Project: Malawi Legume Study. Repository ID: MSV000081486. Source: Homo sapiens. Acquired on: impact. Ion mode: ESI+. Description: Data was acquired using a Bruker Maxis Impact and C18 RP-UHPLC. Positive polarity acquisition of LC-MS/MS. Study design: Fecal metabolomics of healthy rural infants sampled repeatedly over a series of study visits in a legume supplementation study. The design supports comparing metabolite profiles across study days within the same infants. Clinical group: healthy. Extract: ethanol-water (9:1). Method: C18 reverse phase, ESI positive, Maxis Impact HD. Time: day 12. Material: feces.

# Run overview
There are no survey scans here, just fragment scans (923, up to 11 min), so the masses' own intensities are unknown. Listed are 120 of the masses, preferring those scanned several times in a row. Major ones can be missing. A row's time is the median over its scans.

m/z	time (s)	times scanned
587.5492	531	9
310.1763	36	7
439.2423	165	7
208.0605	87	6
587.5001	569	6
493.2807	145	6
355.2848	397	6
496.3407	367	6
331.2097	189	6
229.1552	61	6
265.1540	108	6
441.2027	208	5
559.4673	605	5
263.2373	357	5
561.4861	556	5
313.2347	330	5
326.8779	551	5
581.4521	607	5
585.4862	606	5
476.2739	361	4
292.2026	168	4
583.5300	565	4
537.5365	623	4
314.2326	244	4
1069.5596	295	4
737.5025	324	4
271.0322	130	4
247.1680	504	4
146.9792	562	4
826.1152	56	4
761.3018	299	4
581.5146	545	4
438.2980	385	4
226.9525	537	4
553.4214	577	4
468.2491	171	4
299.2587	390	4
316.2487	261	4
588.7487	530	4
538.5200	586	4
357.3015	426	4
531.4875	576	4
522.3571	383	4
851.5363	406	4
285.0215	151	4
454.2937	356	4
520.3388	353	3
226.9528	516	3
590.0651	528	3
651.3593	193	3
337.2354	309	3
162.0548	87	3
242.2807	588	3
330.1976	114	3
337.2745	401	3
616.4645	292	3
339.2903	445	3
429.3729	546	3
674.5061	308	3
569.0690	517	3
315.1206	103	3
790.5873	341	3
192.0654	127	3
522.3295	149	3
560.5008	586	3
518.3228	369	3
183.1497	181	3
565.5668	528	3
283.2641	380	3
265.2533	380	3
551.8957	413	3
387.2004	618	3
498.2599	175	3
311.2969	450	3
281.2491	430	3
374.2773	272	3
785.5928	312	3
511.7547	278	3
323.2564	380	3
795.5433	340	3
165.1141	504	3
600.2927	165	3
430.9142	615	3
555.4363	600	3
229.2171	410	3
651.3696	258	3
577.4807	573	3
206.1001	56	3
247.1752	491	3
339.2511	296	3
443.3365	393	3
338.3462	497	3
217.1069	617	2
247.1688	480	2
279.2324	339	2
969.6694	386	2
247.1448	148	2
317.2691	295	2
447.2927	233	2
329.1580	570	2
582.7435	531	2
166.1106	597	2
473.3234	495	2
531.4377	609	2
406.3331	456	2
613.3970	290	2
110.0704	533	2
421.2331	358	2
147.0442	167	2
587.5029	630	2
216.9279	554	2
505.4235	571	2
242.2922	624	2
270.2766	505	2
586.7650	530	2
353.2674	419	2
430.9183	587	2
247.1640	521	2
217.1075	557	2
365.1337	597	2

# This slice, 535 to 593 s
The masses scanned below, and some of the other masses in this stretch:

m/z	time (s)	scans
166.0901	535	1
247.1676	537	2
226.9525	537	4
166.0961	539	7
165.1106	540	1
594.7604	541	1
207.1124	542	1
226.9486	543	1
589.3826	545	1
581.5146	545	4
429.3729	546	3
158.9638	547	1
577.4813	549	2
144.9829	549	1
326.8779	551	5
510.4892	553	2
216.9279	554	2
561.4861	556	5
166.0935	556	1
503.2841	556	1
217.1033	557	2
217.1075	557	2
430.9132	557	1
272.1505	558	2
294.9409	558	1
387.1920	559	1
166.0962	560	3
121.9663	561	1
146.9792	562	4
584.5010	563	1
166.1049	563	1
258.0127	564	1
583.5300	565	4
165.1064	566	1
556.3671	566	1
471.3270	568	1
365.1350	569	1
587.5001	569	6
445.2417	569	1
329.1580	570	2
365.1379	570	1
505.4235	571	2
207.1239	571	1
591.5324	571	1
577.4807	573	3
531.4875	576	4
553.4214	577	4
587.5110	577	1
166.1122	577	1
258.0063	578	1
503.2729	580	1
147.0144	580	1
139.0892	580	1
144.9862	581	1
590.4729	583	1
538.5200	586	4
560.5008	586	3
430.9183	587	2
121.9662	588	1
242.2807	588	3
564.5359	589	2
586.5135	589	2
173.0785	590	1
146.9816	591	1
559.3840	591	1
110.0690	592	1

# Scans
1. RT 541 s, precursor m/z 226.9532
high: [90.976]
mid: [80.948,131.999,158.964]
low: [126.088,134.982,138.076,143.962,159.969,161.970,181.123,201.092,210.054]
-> Reads as salt cluster ion. Confidence 0.97.

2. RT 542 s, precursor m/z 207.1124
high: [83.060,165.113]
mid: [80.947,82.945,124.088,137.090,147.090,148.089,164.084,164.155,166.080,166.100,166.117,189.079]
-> Best ion formula, uncertain: C11H15N2O2+. Another ion of the same compound would help confirm this.

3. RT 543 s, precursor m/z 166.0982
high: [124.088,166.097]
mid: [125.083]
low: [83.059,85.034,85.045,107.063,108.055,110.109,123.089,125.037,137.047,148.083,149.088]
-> C8H12N3O+; most likely C8H11N3O as [M+H]+. No structure assigned. This scan alone may not settle the call. Confidence 0.91.
Fragment ions:
m/z 166.097 precursor
m/z 124.088 C6H10N3+

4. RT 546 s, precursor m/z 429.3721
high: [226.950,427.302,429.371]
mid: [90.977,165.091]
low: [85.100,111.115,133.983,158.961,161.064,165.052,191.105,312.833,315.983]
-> Best ion formula, uncertain: C29H49O2+.

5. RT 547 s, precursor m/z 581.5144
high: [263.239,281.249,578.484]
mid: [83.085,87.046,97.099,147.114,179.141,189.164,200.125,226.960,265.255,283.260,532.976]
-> Ion formula C36H69O5+; adduct and structure open. This scan alone may not settle the call. Some main peaks are unassigned, so the spectrum may be mixed.

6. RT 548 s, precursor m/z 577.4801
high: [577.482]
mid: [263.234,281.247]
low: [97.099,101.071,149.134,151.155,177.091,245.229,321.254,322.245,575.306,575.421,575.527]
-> Best ion formula, uncertain: C36H65O5+. This scan alone may not settle the call.

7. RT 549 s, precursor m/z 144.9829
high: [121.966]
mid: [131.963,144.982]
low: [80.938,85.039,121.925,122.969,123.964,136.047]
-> Best ion formula, uncertain: C5H2N2NaS+. This scan alone may not settle the call. Some main peaks are unassigned, so the spectrum may be mixed.

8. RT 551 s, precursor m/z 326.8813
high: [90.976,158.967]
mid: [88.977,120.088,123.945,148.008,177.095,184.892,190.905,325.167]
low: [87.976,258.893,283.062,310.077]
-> No annotation.

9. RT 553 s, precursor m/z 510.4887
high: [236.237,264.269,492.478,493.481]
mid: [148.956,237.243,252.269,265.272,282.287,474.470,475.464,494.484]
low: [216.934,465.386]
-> C32H64NO3+; most likely C32H63NO3 as [M+H]+. No structure assigned. Confidence 0.75. Class: Sphingolipids. This scan alone may not settle the call.
Fragment ions:
m/z 492.478 C32H62NO2+
m/z 474.470 C32H60NO+
m/z 264.269 C18H34N+
m/z 252.269 C17H34N+
m/z 236.237 C16H30N+

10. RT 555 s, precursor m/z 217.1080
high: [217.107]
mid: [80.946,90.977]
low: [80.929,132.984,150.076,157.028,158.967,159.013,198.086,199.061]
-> Reads as inorganic or metal-containing ion. This scan alone may not settle the call. Confidence 0.75.

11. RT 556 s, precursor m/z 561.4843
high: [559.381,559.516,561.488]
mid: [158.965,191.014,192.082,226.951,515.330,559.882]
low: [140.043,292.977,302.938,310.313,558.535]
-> Best ion formula, uncertain: C34H66NaO4+. Another ion of the same compound would help confirm this.

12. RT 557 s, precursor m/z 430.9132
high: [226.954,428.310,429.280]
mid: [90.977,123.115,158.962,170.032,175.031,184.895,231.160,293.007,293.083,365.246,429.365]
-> Reads as salt cluster ion. This scan alone may not settle the call. Confidence 0.72.

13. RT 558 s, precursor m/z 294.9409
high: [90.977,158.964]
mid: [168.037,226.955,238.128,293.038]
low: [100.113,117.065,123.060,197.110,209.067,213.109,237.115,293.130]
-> Reads as salt cluster ion. Confidence 0.80.

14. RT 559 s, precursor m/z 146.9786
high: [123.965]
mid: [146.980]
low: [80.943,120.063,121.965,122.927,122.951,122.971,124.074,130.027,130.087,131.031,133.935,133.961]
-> Reads as inorganic or metal-containing ion. Confidence 0.80.

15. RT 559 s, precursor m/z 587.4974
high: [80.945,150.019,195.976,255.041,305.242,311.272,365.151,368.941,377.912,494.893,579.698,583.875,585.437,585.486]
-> Best ion formula, uncertain: C36H68NaO4+. This scan alone may not settle the call.

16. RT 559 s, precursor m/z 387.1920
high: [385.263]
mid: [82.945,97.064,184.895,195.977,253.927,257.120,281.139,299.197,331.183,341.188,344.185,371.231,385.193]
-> Best ion formula, uncertain: C21H27N2O5+.

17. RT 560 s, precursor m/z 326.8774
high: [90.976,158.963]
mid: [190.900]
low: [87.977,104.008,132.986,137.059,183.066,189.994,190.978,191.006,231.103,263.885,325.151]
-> Likely salt cluster ion: C2H4O4Cl2F3Na3K+. This scan alone may not settle the call. Confidence 0.93.

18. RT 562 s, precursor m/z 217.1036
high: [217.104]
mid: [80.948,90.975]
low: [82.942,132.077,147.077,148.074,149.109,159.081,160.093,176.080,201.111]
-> Reads as inorganic or metal-containing ion. This scan alone may not settle the call. Confidence 0.71.

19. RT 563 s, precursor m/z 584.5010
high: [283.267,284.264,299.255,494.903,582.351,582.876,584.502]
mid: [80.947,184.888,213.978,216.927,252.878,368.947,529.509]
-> Ion formula C36H67NNaO3+; adduct and structure open. Another ion of the same compound would help confirm this. Some main peaks are unassigned, so the spectrum may be mixed.

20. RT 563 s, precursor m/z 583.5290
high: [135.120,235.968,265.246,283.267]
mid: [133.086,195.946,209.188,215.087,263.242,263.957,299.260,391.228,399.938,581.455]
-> Best ion formula, uncertain: C36H71O5+. Some main peaks are unassigned, so the spectrum may be mixed.

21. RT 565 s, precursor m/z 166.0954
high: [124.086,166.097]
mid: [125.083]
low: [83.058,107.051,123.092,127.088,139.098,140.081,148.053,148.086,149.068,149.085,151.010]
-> C8H12N3O+; most likely C8H11N3O as [M+H]+. No structure assigned. Confidence 0.86.
Structure candidates for C8H11N3O [M+H]+, most likely first:
CC(=O)Nc1ccc(C)c(N)n1 (in silico) 8%
CC(=O)Nc1cc(C)cc(N)n1 (in silico) 4%
CC(=O)Nc1nc(N)ccc1C (in silico) 3%
something else 85%
Fragment ions:
m/z 166.097 precursor
m/z 148.086 C8H10N3+
m/z 124.086 C6H10N3+

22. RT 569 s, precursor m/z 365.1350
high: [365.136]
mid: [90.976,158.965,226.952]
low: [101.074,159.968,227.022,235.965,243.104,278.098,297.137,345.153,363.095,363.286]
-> Best ion formula, uncertain: C20H22NaO5+. This scan alone may not settle the call.

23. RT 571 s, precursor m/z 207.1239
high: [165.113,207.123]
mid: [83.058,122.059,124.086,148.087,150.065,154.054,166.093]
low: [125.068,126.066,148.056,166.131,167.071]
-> C10H15N4O+; most likely C10H14N4O as [M+H]+. No structure assigned. Confidence 0.77.
Fragment ions:
m/z 207.123 precursor
m/z 165.113 C8H13N4+
m/z 148.087 C8H10N3+
m/z 126.066 C5H8N3O+
m/z 124.086 C6H10N3+
m/z 122.059 C7H8NO+

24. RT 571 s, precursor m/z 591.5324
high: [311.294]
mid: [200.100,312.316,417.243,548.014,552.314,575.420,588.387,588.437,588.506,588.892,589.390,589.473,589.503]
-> Ion formula C38H71O4+; adduct and structure open. This scan alone may not settle the call. Some main peaks are unassigned, so the spectrum may be mixed.

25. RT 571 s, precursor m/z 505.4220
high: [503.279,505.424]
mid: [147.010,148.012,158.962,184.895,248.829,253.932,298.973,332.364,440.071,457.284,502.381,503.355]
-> Ion formula C30H58NaO4+; adduct and structure open. Another ion of the same compound would help confirm this. Some main peaks are unassigned, so the spectrum may be mixed.

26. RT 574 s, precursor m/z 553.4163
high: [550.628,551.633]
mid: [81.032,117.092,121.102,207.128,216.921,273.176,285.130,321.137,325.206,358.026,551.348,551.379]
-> Fragments with one fitting formula: 121.102 C9H13+, 117.092 C6H13O2+.

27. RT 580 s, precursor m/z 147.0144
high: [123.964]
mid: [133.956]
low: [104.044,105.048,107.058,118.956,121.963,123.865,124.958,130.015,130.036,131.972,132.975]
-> Reads as inorganic or metal-containing ion. Confidence 0.80.

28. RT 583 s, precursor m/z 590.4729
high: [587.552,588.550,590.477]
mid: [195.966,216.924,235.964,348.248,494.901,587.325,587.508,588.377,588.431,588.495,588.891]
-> Best ion formula, uncertain: C34H65NNaO5+. This scan alone may not settle the call. Some main peaks are unassigned, so the spectrum may be mixed.

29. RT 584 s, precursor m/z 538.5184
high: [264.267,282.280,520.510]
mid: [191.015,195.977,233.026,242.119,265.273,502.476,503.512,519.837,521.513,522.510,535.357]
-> Level 3: Cer 18:1;O2/16:0 | C34H67NO3 | [M+H]+.
Fragment ions:
m/z 520.510 C34H66NO2+
m/z 282.280 C18H36NO+
m/z 264.267 C18H34N+

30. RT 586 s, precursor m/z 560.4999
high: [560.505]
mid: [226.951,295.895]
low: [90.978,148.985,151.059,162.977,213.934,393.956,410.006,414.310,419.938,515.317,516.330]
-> Elutes with scan 29, and the two masses fit one molecule, C34H67NO3, as [M+H]+ there and [M+Na]+ here. Without that clue: Best ion formula, uncertain: C36H66NO3+. This scan alone may not settle the call.

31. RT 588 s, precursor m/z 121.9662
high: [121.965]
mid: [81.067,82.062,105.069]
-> Reads as inorganic or metal-containing ion. This scan alone may not settle the call. Confidence 0.55.

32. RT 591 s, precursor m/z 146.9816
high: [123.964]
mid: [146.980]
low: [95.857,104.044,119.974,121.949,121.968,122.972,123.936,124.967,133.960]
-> Reads as inorganic or metal-containing ion. Confidence 0.80.

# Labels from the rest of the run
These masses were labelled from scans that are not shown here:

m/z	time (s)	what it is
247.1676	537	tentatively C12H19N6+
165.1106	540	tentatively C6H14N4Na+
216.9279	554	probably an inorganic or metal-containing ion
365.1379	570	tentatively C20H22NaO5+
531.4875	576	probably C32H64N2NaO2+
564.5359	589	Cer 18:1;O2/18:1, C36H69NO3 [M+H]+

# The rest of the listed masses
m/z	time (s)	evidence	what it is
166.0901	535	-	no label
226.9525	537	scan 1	probably a salt cluster ion
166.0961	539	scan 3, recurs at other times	probably C8H11N3O [M+H]+ (perhaps background, or a peak's tail)
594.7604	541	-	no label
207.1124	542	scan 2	tentatively C11H15N2O2+
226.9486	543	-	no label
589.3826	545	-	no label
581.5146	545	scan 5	probably C36H69O5+ (the spectrum may be mixed)
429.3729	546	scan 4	tentatively C29H49O2+
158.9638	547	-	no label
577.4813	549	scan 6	tentatively C36H65O5+
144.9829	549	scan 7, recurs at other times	tentatively C5H2N2NaS+ (the spectrum may be mixed) (perhaps background, or a peak's tail)
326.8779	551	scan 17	probably a salt cluster ion
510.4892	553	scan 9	probably C32H63NO3 [M+H]+
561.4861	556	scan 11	tentatively C34H66NaO4+
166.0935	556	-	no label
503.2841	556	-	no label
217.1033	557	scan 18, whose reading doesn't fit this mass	no label
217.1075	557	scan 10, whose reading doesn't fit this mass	no label
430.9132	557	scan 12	probably a salt cluster ion
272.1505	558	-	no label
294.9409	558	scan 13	probably a salt cluster ion
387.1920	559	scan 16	tentatively C21H27N2O5+
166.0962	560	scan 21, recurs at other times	probably C8H11N3O [M+H]+ (perhaps background, or a peak's tail)
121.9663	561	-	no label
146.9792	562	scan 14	probably an inorganic or metal-containing ion
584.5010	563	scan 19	probably C36H67NNaO3+ (the spectrum may be mixed)
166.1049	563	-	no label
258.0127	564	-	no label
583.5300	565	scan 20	tentatively C36H71O5+ (the spectrum may be mixed)
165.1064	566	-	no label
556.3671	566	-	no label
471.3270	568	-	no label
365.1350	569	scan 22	tentatively C20H22NaO5+
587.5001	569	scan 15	tentatively C36H68NaO4+
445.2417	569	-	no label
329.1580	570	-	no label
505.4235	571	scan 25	probably C30H58NaO4+ (the spectrum may be mixed)
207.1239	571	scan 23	probably C10H14N4O [M+H]+
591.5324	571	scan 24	probably C38H71O4+ (the spectrum may be mixed)
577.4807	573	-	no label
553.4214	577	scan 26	no label
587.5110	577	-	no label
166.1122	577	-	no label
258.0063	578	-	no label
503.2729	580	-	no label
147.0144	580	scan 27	probably an inorganic or metal-containing ion
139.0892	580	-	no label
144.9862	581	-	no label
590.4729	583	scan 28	tentatively C34H65NNaO5+ (the spectrum may be mixed)
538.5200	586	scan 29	Cer 18:1;O2/16:0, C34H67NO3 [M+H]+
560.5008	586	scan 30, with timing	tentatively C36H66NO3+, though it may just be [M+Na]+ of the molecule that gives 538.5200 (Cer 18:1;O2/16:0)
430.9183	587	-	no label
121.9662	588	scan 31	probably an inorganic or metal-containing ion
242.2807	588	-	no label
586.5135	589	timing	probably [M+Na]+ of the molecule that gives 564.5359 (Cer 18:1;O2/18:1)
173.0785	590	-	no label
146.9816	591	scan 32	probably an inorganic or metal-containing ion
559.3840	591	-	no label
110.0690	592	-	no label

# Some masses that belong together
- At 589 s, 2 masses probably come from one molecule, Cer 18:1;O2/18:1 (C36H69NO3): 564.5359 [M+H]+ and 586.5135 [M+Na]+.